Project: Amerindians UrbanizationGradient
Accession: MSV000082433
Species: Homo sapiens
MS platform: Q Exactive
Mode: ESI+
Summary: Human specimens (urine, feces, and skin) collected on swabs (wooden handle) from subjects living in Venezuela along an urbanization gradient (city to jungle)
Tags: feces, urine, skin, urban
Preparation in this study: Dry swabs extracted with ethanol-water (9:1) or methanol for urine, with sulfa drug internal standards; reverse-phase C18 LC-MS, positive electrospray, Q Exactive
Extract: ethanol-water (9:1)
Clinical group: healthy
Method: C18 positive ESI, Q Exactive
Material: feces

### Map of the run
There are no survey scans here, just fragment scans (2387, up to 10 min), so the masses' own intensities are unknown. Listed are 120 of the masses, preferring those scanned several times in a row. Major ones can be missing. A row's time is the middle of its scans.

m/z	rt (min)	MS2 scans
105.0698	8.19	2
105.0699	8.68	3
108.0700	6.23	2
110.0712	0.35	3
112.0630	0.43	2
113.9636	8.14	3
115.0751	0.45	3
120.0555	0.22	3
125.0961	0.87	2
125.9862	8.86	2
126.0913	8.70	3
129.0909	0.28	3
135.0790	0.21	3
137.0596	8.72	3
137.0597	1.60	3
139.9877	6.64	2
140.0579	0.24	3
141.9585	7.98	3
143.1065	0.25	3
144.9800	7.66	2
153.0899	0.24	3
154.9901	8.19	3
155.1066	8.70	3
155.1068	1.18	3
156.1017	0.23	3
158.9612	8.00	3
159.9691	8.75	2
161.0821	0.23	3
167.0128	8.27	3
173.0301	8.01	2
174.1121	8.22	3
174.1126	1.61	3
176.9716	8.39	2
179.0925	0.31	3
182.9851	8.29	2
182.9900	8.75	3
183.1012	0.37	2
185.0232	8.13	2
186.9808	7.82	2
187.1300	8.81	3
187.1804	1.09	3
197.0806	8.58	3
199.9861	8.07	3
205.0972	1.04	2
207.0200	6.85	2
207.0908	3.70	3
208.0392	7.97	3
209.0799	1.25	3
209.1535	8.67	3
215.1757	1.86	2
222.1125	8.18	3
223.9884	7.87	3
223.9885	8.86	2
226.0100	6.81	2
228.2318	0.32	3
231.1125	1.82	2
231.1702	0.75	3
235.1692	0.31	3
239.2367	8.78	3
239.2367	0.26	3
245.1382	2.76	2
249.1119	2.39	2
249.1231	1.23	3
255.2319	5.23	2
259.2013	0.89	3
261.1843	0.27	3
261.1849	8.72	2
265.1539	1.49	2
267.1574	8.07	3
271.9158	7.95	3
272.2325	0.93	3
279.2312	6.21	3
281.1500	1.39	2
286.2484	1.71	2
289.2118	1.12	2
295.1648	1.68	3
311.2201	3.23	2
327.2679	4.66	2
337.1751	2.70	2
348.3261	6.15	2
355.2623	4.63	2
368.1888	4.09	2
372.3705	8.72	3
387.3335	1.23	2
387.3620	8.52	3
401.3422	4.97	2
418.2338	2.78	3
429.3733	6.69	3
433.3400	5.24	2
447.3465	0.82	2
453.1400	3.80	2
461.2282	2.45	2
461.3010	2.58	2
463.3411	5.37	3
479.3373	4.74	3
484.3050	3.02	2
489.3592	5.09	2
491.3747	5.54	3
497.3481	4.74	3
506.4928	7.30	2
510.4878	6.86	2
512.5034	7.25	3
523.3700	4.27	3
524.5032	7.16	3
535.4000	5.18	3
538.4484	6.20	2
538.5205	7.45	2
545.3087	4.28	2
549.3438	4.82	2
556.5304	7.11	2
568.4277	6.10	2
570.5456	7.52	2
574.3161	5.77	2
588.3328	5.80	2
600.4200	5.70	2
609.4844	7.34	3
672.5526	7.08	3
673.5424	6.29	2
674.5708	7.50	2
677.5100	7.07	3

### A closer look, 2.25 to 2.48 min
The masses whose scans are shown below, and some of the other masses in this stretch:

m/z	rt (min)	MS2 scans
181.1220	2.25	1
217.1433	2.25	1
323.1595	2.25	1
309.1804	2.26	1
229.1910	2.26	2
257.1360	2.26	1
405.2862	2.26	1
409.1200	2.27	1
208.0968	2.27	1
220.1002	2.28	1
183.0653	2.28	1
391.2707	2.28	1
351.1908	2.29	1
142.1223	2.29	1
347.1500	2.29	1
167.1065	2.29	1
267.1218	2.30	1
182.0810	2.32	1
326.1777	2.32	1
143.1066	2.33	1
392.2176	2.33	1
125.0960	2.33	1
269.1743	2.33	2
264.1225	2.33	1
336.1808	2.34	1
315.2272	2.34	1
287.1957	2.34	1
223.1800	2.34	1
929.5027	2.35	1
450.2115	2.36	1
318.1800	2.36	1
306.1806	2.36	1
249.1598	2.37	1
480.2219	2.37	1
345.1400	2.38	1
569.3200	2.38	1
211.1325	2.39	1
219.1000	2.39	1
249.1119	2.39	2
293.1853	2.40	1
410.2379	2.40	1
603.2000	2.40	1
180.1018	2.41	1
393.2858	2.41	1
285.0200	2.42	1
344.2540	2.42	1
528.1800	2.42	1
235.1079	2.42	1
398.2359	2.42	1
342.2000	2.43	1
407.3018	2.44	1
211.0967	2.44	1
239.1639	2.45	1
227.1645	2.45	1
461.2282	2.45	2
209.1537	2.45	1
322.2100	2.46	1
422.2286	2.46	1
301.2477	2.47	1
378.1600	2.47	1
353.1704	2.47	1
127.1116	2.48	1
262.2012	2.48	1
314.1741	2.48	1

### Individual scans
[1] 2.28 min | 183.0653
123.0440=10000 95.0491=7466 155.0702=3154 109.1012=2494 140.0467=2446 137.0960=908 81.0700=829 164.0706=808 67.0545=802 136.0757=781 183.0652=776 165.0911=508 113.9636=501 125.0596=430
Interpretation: Likely formula C9H10O4 ([M+H]+, ion C9H11O4+).
Ranked candidates for C9H10O4 [M+H]+: Syringaldehyde, COc1cc(C=O)cc(OC)c1O 0.28 | 5-hydroxy-2,4-dimethoxybenzaldehyde, COc1cc(OC)c(C=O)cc1O 0.03 | 4-hydroxy-2,5-dimethoxybenzaldehyde, COc1cc(C=O)c(OC)cc1O 0.03 | other 0.66
Annotated peaks: 67.0545 C5H7+ | 81.0700 C6H9+ | 95.0491 C6H7O+ (loss of C3H4O3) | 123.0440 C7H7O2+ (loss of C2H4O2) | 125.0596 C7H9O2+ (loss of C2H2O2) | 140.0467 C7H8O3+• | 155.0702 C8H11O3+ (loss of CO) | 183.0652 precursor

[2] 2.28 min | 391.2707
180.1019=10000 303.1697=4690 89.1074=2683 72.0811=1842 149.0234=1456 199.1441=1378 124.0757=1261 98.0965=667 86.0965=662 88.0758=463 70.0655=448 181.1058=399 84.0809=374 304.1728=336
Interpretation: Candidate ion formulas, none certain: C21H35N4O3+ 0.86. Top candidate: [M+H]+ of C21H34N4O3. If C21H35N4O3+: fragments: 303.1697 C17H23N2O3+, 199.1441 C10H19N2O2+, 180.1019 C10H14NO2+, 149.0234 C8H5O3+, 124.0757 C7H10NO+, 98.0965 C6H12N+, 89.1074 C4H13N2+, 88.0758 C4H10NO+, 86.0965 C5H12N+, 72.0811 C4H10N+, 70.0655 C4H8N+.

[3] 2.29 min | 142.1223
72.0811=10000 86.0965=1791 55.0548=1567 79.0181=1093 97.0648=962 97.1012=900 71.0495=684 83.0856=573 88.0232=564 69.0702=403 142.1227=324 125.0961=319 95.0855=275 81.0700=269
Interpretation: Likely formula C8H15NO ([M+H]+, ion C8H16NO+).
Ranked candidates for C8H15NO [M+H]+: 5-amino-6-methylhept-1-en-3-one, C=CC(=O)CC(N)C(C)C 0.07 | 4-amino-2,5-dimethylhex-1-en-3-one, C=C(C)C(=O)C(N)C(C)C 0.06 | other 0.87
Annotated peaks: 55.0548 C4H7+ (loss of C4H9NO) | 69.0702 C5H9+ (loss of C3H7NO) | 71.0495 C4H7O+ (loss of C4H9N) | 72.0811 C4H10N+ (loss of C4H6O) | 83.0856 C6H11+ (loss of C2H5NO) | 86.0965 C5H12N+ (loss of C3H4O) | 97.0648 C6H9O+ (loss of C2H7N) | 97.1012 C7H13+ (loss of CH3NO) | 142.1227 precursor

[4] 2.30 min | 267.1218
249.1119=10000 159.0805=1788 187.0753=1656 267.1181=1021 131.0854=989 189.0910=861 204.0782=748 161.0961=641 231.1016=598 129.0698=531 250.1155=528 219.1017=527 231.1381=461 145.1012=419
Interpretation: Likely formula C14H18O5 ([M+H]+, ion C14H19O5+).
Annotated peaks: 129.0698 C10H9+ | 131.0854 C10H11+ | 145.1012 C11H13+ | 159.0805 C11H11O+ | 161.0961 C11H13O+ | 187.0753 C12H11O2+ | 189.0910 C12H13O2+ (loss of C2H6O3) | 219.1017 C13H15O3+ (loss of CH4O2) | 231.1016 C14H15O3+ (loss of 2 H2O) | 249.1119 C14H17O4+ (loss of H2O)

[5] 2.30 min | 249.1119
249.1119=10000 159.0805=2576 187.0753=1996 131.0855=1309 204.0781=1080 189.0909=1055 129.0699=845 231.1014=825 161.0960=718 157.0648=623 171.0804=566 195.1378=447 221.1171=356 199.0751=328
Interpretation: Composition C14H17O4+; not identified further.
Annotated peaks: 129.0699 C10H9+ | 131.0855 C10H11+ | 157.0648 C11H9O+ (loss of C3H8O3) | 159.0805 C11H11O+ (loss of C3H6O3) | 161.0960 C11H13O+ (loss of C3H4O3) | 171.0804 C12H11O+ (loss of C2H6O3) | 187.0753 C12H11O2+ (loss of C2H6O2) | 189.0909 C12H13O2+ (loss of C2H4O2) | 199.0751 C13H11O2+ | 204.0781 C12H12O3+• | 221.1171 C13H17O3+ (loss of CO) | 231.1014 C14H15O3+ (loss of H2O) | 249.1119 precursor

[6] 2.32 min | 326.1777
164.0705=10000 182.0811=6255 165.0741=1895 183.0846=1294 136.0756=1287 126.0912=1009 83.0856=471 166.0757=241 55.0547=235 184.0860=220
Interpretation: Candidate ion formulas, none certain: C17H28NO3S+ 0.62. Top candidate: [M+H]+ of C17H27NO3S. If C17H28NO3S+: peaks explained: 182.0811 C9H12NO3+, 164.0705 C9H10NO2+, 136.0756 C8H10NO+, 126.0912 C7H12NO+, 83.0856 C6H11+.

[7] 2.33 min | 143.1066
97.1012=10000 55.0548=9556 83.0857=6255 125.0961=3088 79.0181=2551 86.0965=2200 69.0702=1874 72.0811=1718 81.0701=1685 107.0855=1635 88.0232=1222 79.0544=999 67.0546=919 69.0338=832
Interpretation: C8H15O2+ fits the precursor's mass; [M+H]+ of C8H14O2. Structure not assigned.
Annotated peaks: 55.0548 C4H7+ (loss of C4H8O2) | 67.0546 C5H7+ (loss of C3H8O2) | 69.0338 C4H5O+ (loss of C4H10O) | 69.0702 C5H9+ (loss of C3H6O2) | 79.0544 C6H7+ | 81.0701 C6H9+ (loss of C2H6O2) | 83.0857 C6H11+ (loss of C2H4O2) | 97.1012 C7H13+ (loss of CH2O2) | 107.0855 C8H11+ (loss of 2 H2O) | 125.0961 C8H13O+ (loss of H2O)

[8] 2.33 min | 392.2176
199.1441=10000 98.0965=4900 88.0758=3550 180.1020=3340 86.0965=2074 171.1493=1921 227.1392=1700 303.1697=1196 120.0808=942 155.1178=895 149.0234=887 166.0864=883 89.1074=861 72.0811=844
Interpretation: Ion formula probably C20H30N3O5+.
Annotated peaks: 72.0811 C4H10N+ | 86.0965 C5H12N+ | 88.0758 C4H10NO+ | 89.1074 C4H13N2+ | 98.0965 C6H12N+ | 120.0808 C8H10N+ | 149.0234 C8H5O3+ | 155.1178 C8H15N2O+ | 166.0864 C9H12NO2+ | 171.1493 C9H19N2O+ | 180.1020 C10H14NO2+ | 199.1441 C10H19N2O2+ | 227.1392 C11H19N2O3+ | 303.1697 C17H23N2O3+ (loss of C3H7NO2)

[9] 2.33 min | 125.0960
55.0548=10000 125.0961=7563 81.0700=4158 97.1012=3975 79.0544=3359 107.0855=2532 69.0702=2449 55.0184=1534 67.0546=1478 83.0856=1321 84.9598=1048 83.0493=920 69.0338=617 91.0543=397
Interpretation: Appears at about the same time as scan 3, and together they fit one molecule, C8H15NO, as [M+H]+ there and [M+H-NH3]+ here. So this ion is probably C8H13O+.
Annotated peaks: 55.0184 C3H3O+ (loss of C5H10) | 55.0548 C4H7+ (loss of C4H6O) | 67.0546 C5H7+ (loss of C3H6O) | 69.0338 C4H5O+ (loss of C4H8) | 69.0702 C5H9+ (loss of C3H4O) | 79.0544 C6H7+ (loss of C2H6O) | 81.0700 C6H9+ (loss of C2H4O) | 83.0493 C5H7O+ (loss of C3H6) | 83.0856 C6H11+ (loss of C2H2O) | 97.1012 C7H13+ (loss of CO) | 107.0855 C8H11+ (loss of H2O) | 125.0961 precursor

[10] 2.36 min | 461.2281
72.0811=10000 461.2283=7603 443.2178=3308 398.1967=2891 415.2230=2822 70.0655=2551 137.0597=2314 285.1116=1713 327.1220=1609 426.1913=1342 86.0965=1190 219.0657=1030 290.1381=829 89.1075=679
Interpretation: Likely formula C24H32N2O7 ([M+H]+, ion C24H33N2O7+).
Annotated peaks: 70.0655 C4H8N+ | 72.0811 C4H10N+ | 86.0965 C5H12N+ | 89.1075 C4H13N2+ | 137.0597 C8H9O2+ | 219.0657 C12H11O4+ | 285.1116 C17H17O4+ | 290.1381 C16H20NO4+ | 327.1220 C19H19O5+ | 398.1967 C23H28NO5+ (loss of CH5NO2) | 415.2230 C23H31N2O5+ (loss of CH2O2) | 426.1913 C24H28NO6+ (loss of H2O + NH3) | 443.2178 C24H31N2O6+ (loss of H2O) | 461.2283 precursor

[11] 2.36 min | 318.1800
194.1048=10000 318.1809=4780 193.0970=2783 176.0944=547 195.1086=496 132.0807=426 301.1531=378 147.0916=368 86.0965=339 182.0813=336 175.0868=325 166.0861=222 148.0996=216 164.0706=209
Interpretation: Ion formula probably C17H24N3O3+.
Annotated peaks: 132.0807 C9H10N+ | 193.0970 C10H13N2O2+ | 194.1048 C10H14N2O2+• | 318.1809 precursor

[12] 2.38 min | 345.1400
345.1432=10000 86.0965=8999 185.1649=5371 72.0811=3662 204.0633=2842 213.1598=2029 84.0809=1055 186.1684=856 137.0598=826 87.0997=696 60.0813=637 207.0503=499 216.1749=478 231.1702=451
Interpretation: By mass alone: 86.0965 C5H12N+, 84.0809 C5H10N+, 72.0811 C4H10N+, 60.0813 C3H10N+. Possible markers: 86.0965 (leucine or isoleucine immonium). Candidate ion formulas, none certain: C13H21N4O7+ 0.31.

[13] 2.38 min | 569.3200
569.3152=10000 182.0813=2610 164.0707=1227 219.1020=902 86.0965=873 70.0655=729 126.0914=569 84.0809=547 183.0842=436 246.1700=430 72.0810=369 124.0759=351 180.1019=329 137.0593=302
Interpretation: By mass alone: 86.0965 C5H12N+, 84.0809 C5H10N+, 72.0810 C4H10N+, 70.0655 C4H8N+. Possible markers: 86.0965 (leucine or isoleucine immonium), 84.0809 (lysine or pipecolate immonium), 70.0655 (proline immonium).

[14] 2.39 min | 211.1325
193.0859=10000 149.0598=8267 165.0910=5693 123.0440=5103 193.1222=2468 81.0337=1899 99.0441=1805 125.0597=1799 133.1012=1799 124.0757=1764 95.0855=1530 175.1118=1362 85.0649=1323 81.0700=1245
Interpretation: Likely formula C12H18O3 ([M+H]+, ion C12H19O3+).
Annotated peaks: 81.0337 C5H5O+ | 81.0700 C6H9+ | 85.0649 C5H9O+ | 95.0855 C7H11+ | 99.0441 C5H7O2+ | 123.0440 C7H7O2+ (loss of C5H12O) | 125.0597 C7H9O2+ (loss of C5H10O) | 133.1012 C10H13+ (loss of C2H6O3) | 149.0598 C9H9O2+ | 165.0910 C10H13O2+ (loss of C2H6O) | 175.1118 C12H15O+ (loss of 2 H2O) | 193.1222 C12H17O2+ (loss of H2O)

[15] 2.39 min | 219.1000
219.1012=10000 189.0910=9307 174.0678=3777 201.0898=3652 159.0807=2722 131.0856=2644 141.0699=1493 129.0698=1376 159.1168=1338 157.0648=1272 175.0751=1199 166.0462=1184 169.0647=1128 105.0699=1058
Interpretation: Neutral losses: H2O to 201.0898. By mass alone: 159.1168 C12H15+, 141.0699 C11H9+, 131.0856 C10H11+, 129.0698 C10H9+, 105.0699 C8H9+.

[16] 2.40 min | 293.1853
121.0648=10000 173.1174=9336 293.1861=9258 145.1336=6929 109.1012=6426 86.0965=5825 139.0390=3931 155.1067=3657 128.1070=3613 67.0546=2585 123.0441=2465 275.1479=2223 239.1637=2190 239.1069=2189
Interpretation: Ion formula probably C16H25N2O3+.
Annotated peaks: 67.0546 C5H7+ | 86.0965 C5H12N+ | 109.1012 C8H13+ | 121.0648 C8H9O+ | 123.0441 C7H7O2+ | 128.1070 C7H14NO+ | 139.0390 C7H7O3+ | 145.1336 C7H17N2O+ | 155.1067 C9H15O2+ | 173.1174 C9H17O3+ | 239.1637 C14H23O3+ (loss of C2H2N2) | 293.1861 precursor

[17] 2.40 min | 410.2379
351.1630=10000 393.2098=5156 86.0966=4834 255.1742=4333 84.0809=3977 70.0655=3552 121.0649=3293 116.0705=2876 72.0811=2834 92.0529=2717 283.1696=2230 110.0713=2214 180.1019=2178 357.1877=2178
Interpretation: Neutral losses: C3H9N to 351.1630. By mass alone: 116.0705 C5H10NO2+, 86.0966 C5H12N+, 84.0809 C5H10N+, 72.0811 C4H10N+, 70.0655 C4H8N+. Possible markers: 86.0966 (leucine or isoleucine immonium), 84.0809 (lysine or pipecolate immonium), 70.0655 (proline immonium). Candidate ion formulas, none certain: C22H36NO4S+ 0.14.

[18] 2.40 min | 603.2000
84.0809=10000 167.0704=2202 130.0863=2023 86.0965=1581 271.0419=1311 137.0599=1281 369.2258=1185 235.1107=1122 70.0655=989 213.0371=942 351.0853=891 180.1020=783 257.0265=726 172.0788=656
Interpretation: By mass alone: 86.0965 C5H12N+, 84.0809 C5H10N+, 70.0655 C4H8N+. Possible markers: 86.0965 (leucine or isoleucine immonium), 84.0809 (lysine or pipecolate immonium). Candidate ion formulas, none certain: C29H35N2O10S+ 0.08.

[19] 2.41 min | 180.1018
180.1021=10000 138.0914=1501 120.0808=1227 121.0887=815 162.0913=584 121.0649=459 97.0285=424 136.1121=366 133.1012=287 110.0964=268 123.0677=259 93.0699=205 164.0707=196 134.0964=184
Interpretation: Composition C10H14NO2+; not identified further.
Annotated peaks: 93.0699 C7H9+ (loss of C3H5NO2) | 97.0285 C5H5O2+ (loss of C5H9N) | 110.0964 C7H12N+ (loss of C3H2O2) | 120.0808 C8H10N+ (loss of C2H4O2) | 121.0649 C8H9O+ (loss of C2H5NO) | 123.0677 C7H9NO+• | 134.0964 C9H12N+ (loss of CH2O2) | 136.1121 C9H14N+ (loss of CO2) | 138.0914 C8H12NO+ (loss of C2H2O) | 162.0913 C10H12NO+ (loss of H2O) | 164.0707 C9H10NO2+ (loss of CH4) | 180.1021 precursor

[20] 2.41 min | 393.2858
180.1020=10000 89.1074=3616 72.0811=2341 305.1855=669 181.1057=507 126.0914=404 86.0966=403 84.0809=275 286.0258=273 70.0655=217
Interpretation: By mass alone: 89.1074 C4H13N2+, 72.0811 C4H10N+. Candidate ion formulas, none certain: C21H37N4O3+ 0.19.

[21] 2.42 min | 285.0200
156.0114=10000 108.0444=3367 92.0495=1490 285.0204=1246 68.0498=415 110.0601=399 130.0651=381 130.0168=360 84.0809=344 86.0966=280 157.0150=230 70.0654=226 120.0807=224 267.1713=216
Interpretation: [M+H]+ of Sulfachloropyridazine (C10H9ClN4O2S); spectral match. Nc1ccc(S(=O)(=O)Nc2ccc(Cl)nn2)cc1 The isomer Sulfaclozine (Nc1ccc(S(=O)(=O)Nc2cncc(Cl)n2)cc1) fits about as well. Compound class: Benzenoids / Benzene and substituted derivatives.
Annotated peaks: 68.0498 C4H6N+ | 92.0495 C6H6N+ | 108.0444 C6H6NO+ | 110.0601 C6H8NO+ | 130.0168 C4H5ClN3+ | 156.0114 C6H6NO2S+ | 285.0204 precursor

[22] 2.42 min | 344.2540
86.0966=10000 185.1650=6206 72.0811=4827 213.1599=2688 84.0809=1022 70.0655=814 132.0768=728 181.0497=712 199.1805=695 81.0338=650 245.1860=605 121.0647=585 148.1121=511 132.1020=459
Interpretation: Likely formula C17H33N3O4 ([M+H]+, ion C17H34N3O4+). Class: Polypeptides.
Ranked candidates for C17H33N3O4 [M+H]+: Val-Ile-Ile, CCC(C)C(NC(=O)C(NC(=O)C(N)C(C)C)C(C)CC)C(=O)O 0.06 | Val-Ile-Leu, CCC(C)C(NC(=O)C(N)C(C)C)C(=O)NC(CC(C)C)C(=O)O 0.04 | Val-Leu-Ile, CCC(C)C(NC(=O)C(CC(C)C)NC(=O)C(N)C(C)C)C(=O)O 0.03 | other 0.87
Annotated peaks: 70.0655 C4H8N+ | 72.0811 C4H10N+ | 81.0338 C5H5O+ | 84.0809 C5H10N+ | 86.0966 C5H12N+ | 121.0647 C8H9O+ | 132.0768 C4H10N3O2+ | 132.1020 C6H14NO2+ | 148.1121 C10H14N+ | 181.0497 C9H9O4+ | 185.1650 C10H21N2O+ | 199.1805 C11H23N2O+ | 213.1599 C11H21N2O2+ | 245.1860 C12H25N2O3+ (loss of C5H9NO)

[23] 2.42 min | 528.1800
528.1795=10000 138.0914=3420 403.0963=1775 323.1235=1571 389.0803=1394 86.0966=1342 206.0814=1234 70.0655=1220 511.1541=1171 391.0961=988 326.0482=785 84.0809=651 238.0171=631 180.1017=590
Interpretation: Neutral losses: NH3 to 511.1541. By mass alone: 86.0966 C5H12N+, 84.0809 C5H10N+, 70.0655 C4H8N+. Possible markers: 84.0809 (lysine or pipecolate immonium), 70.0655 (proline immonium). Candidate ion formulas, none certain: C26H30N3O7S+ 0.34; C20H31N3NaO12+ 0.16.

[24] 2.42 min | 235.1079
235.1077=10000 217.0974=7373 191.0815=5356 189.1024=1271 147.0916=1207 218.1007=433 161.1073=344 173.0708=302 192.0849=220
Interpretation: Tentatively 4-(2-hydroxyethyl)-6,7-dimethyl-1H-quinoxaline-2,3-dione, Cc1cc2[nH]c(=O)c(=O)n(CCO)c2cc1C (C12H14N2O3, [M+H]+).
Ranked candidates for C12H14N2O3 [M+H]+: 4-(2-hydroxyethyl)-6,7-dimethyl-1H-quinoxaline-2,3-dione, Cc1cc2[nH]c(=O)c(=O)n(CCO)c2cc1C 0.56 | other 0.44
Annotated peaks: 147.0916 C9H11N2+ (loss of C3H4O3) | 161.1073 C10H13N2+ (loss of C2H2O3) | 173.0708 C10H9N2O+ (loss of C2H6O2) | 189.1024 C11H13N2O+ (loss of CH2O2) | 191.0815 C10H11N2O2+ (loss of C2H4O) | 217.0974 C12H13N2O2+ (loss of H2O) | 235.1077 precursor

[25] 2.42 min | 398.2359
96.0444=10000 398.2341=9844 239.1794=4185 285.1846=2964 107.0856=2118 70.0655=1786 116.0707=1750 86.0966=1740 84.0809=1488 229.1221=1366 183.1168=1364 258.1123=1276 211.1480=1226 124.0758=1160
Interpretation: Candidate ion formulas, none certain: C21H36NO4S+ 0.66. Top candidate: [M+H]+ of C21H35NO4S. If C21H36NO4S+: fragment formulas: 285.1846 C19H25O2+, 239.1794 C18H23+, 211.1480 C16H19+, 183.1168 C14H15+, 124.0758 C7H10NO+, 116.0707 C5H10NO2+, 107.0856 C8H11+, 96.0444 C5H6NO+, 86.0966 C5H12N+, 84.0809 C5H10N+, 70.0655 C4H8N+.

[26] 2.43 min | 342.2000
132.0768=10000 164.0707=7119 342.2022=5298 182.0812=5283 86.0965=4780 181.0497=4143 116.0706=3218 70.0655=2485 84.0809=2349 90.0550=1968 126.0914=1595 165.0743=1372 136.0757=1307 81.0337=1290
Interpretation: Likely formula C16H27N3O5 ([M+H]+, ion C16H28N3O5+). This scan alone may not settle the call.
Annotated peaks: 70.0655 C4H8N+ | 81.0337 C5H5O+ | 84.0809 C5H10N+ | 86.0965 C5H12N+ | 90.0550 C3H8NO2+ | 116.0706 C5H10NO2+ | 126.0914 C7H12NO+ | 132.0768 C4H10N3O2+ | 136.0757 C8H10NO+ | 164.0707 C9H10NO2+ | 181.0497 C9H9O4+ | 182.0812 C9H12NO3+ | 342.2022 precursor

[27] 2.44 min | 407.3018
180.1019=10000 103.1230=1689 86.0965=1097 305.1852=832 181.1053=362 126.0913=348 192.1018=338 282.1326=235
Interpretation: By mass alone: 103.1230 C5H15N2+, 86.0965 C5H12N+. Candidate ion formulas, none certain: C22H39N4O3+ 0.50.

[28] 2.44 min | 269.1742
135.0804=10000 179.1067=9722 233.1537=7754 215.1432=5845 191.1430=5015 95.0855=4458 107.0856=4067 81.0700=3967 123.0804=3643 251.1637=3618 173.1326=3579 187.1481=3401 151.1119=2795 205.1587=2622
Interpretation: Neutral losses: H2O to 251.1637, 2 H2O to 233.1537, 3 H2O to 215.1432, CH2O2 + H2O to 205.1587. By mass alone: 107.0856 C8H11+, 95.0855 C7H11+, 81.0700 C6H9+.

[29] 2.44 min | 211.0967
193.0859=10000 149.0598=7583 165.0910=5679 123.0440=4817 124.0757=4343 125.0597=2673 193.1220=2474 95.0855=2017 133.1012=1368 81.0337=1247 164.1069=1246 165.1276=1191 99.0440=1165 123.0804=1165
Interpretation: Likely formula C11H14O4 ([M+H]+, ion C11H15O4+).
Ranked candidates for C11H14O4 [M+H]+: O=C(O)CCCCc1cc(O)cc(O)c1 0.27 | 5-34DiHydroxyPhenylValeric acid, O=C(O)CCCCc1ccc(O)c(O)c1 0.13 | other 0.60
Annotated peaks: 81.0337 C5H5O+ | 95.0855 C7H11+ | 99.0440 C5H7O2+ | 123.0440 C7H7O2+ (loss of C4H8O2) | 123.0804 C8H11O+ (loss of C3H4O3) | 125.0597 C7H9O2+ (loss of C4H6O2) | 133.1012 C10H13+ (loss of CH2O4) | 149.0598 C9H9O2+ (loss of C2H6O2) | 165.0910 C10H13O2+ (loss of CH2O2) | 193.0859 C11H13O3+ (loss of H2O)

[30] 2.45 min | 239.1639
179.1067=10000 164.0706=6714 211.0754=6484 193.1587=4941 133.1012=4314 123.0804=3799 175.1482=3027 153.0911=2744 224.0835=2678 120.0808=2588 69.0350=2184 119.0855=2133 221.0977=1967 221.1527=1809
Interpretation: Neutral losses: H2O to 221.1527, CH2O2 to 193.1587, CH2O2 + H2O to 175.1482. By mass alone: 133.1012 C10H13+, 119.0855 C9H11+.

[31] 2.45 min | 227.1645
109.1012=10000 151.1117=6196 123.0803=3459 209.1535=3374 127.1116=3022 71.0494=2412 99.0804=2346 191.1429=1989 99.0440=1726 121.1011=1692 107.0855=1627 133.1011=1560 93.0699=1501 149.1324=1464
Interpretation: Level 3: related to the [M+H]+ ion of 7-methylidene-10-oxo-4-propan-2-ylundec-5-enoic acid, C=C(C=CC(CCC(=O)O)C(C)C)CCC(C)=O, with -C2H2 (-26.0157 Da). Formula C13H22O3, [M+H]+. Probably C2H2 fewer; the site is not known. The formula is firmer than the structure.
Annotated peaks: 71.0494 C4H7O+ | 93.0699 C7H9+ | 99.0440 C5H7O2+ | 107.0855 C8H11+ | 109.1012 C8H13+ | 123.0803 C8H11O+ | 127.1116 C8H15O+ | 133.1011 C10H13+ | 149.1324 C11H17+ (loss of C2H6O3) | 151.1117 C10H15O+ (loss of C3H8O2) | 191.1429 C13H19O+ (loss of 2 H2O) | 209.1535 C13H21O2+ (loss of H2O)

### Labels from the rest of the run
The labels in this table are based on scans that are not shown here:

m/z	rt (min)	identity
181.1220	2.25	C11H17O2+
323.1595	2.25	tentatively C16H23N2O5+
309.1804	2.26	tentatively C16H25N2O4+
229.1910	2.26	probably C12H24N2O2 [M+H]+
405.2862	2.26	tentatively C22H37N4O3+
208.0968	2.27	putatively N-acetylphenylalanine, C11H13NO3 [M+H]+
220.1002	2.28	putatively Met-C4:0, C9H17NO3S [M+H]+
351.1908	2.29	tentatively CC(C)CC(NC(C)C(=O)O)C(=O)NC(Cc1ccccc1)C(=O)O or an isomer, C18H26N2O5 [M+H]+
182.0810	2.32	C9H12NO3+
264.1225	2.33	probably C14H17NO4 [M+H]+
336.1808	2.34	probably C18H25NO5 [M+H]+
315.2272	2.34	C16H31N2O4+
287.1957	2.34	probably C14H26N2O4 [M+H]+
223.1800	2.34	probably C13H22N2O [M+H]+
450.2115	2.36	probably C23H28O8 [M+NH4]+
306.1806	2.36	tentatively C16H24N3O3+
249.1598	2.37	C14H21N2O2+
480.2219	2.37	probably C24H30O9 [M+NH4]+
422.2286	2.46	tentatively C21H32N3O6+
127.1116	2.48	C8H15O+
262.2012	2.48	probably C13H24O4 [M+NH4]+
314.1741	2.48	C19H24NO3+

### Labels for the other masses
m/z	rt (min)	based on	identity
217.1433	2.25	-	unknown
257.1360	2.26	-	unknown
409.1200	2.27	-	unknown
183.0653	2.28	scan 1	probably C9H10O4 [M+H]+
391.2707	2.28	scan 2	unknown
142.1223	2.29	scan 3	probably C8H15NO [M+H]+
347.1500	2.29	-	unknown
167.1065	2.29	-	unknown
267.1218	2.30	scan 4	probably C14H18O5 [M+H]+
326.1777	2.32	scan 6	unknown
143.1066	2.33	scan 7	probably C8H14O2 [M+H]+
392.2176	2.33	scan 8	tentatively C20H30N3O5+
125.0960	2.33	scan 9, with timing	probably [M+H-NH3]+ of the molecule that gives 142.1223 (C8H15NO)
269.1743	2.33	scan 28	unknown
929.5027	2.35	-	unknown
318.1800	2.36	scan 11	tentatively C17H24N3O3+
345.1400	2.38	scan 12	unknown
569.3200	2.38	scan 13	unknown
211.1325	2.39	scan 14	probably C12H18O3 [M+H]+
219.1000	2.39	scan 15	unknown
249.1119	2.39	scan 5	C14H17O4+
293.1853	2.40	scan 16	tentatively C16H25N2O3+
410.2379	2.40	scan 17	unknown
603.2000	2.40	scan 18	unknown
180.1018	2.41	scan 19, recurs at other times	C10H14NO2+ (perhaps background, or a peak's tail)
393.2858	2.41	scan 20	unknown
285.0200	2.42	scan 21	putatively Sulfachloropyridazine or an isomer, C10H9ClN4O2S [M+H]+, often an added standard
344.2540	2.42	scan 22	probably C17H33N3O4 [M+H]+
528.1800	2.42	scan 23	unknown
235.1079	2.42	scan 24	tentatively 4-(2-hydroxyethyl)-6,7-dimethyl-1H-quinoxaline-2,3-dione, C12H14N2O3 [M+H]+
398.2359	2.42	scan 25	unknown
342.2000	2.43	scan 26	probably C16H27N3O5 [M+H]+
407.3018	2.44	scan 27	unknown
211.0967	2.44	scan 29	probably C11H14O4 [M+H]+
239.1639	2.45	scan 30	unknown
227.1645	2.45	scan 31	probably C13H22O3 [M+H]+
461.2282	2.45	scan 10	probably C24H32N2O7 [M+H]+
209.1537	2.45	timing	probably [M+H-H2O]+ of the molecule that gives 227.1645 (C13H22O3)
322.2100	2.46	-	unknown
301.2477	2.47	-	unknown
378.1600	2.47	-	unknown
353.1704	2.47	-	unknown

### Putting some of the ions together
- At 2.29 min, 2 masses probably come from one molecule, C8H15NO: 142.1223 [M+H]+ and 125.0960 [M+H-NH3]+.
- At 2.45 min, 2 masses probably come from one molecule, C13H22O3: 227.1645 [M+H]+ and 209.1537 [M+H-H2O]+.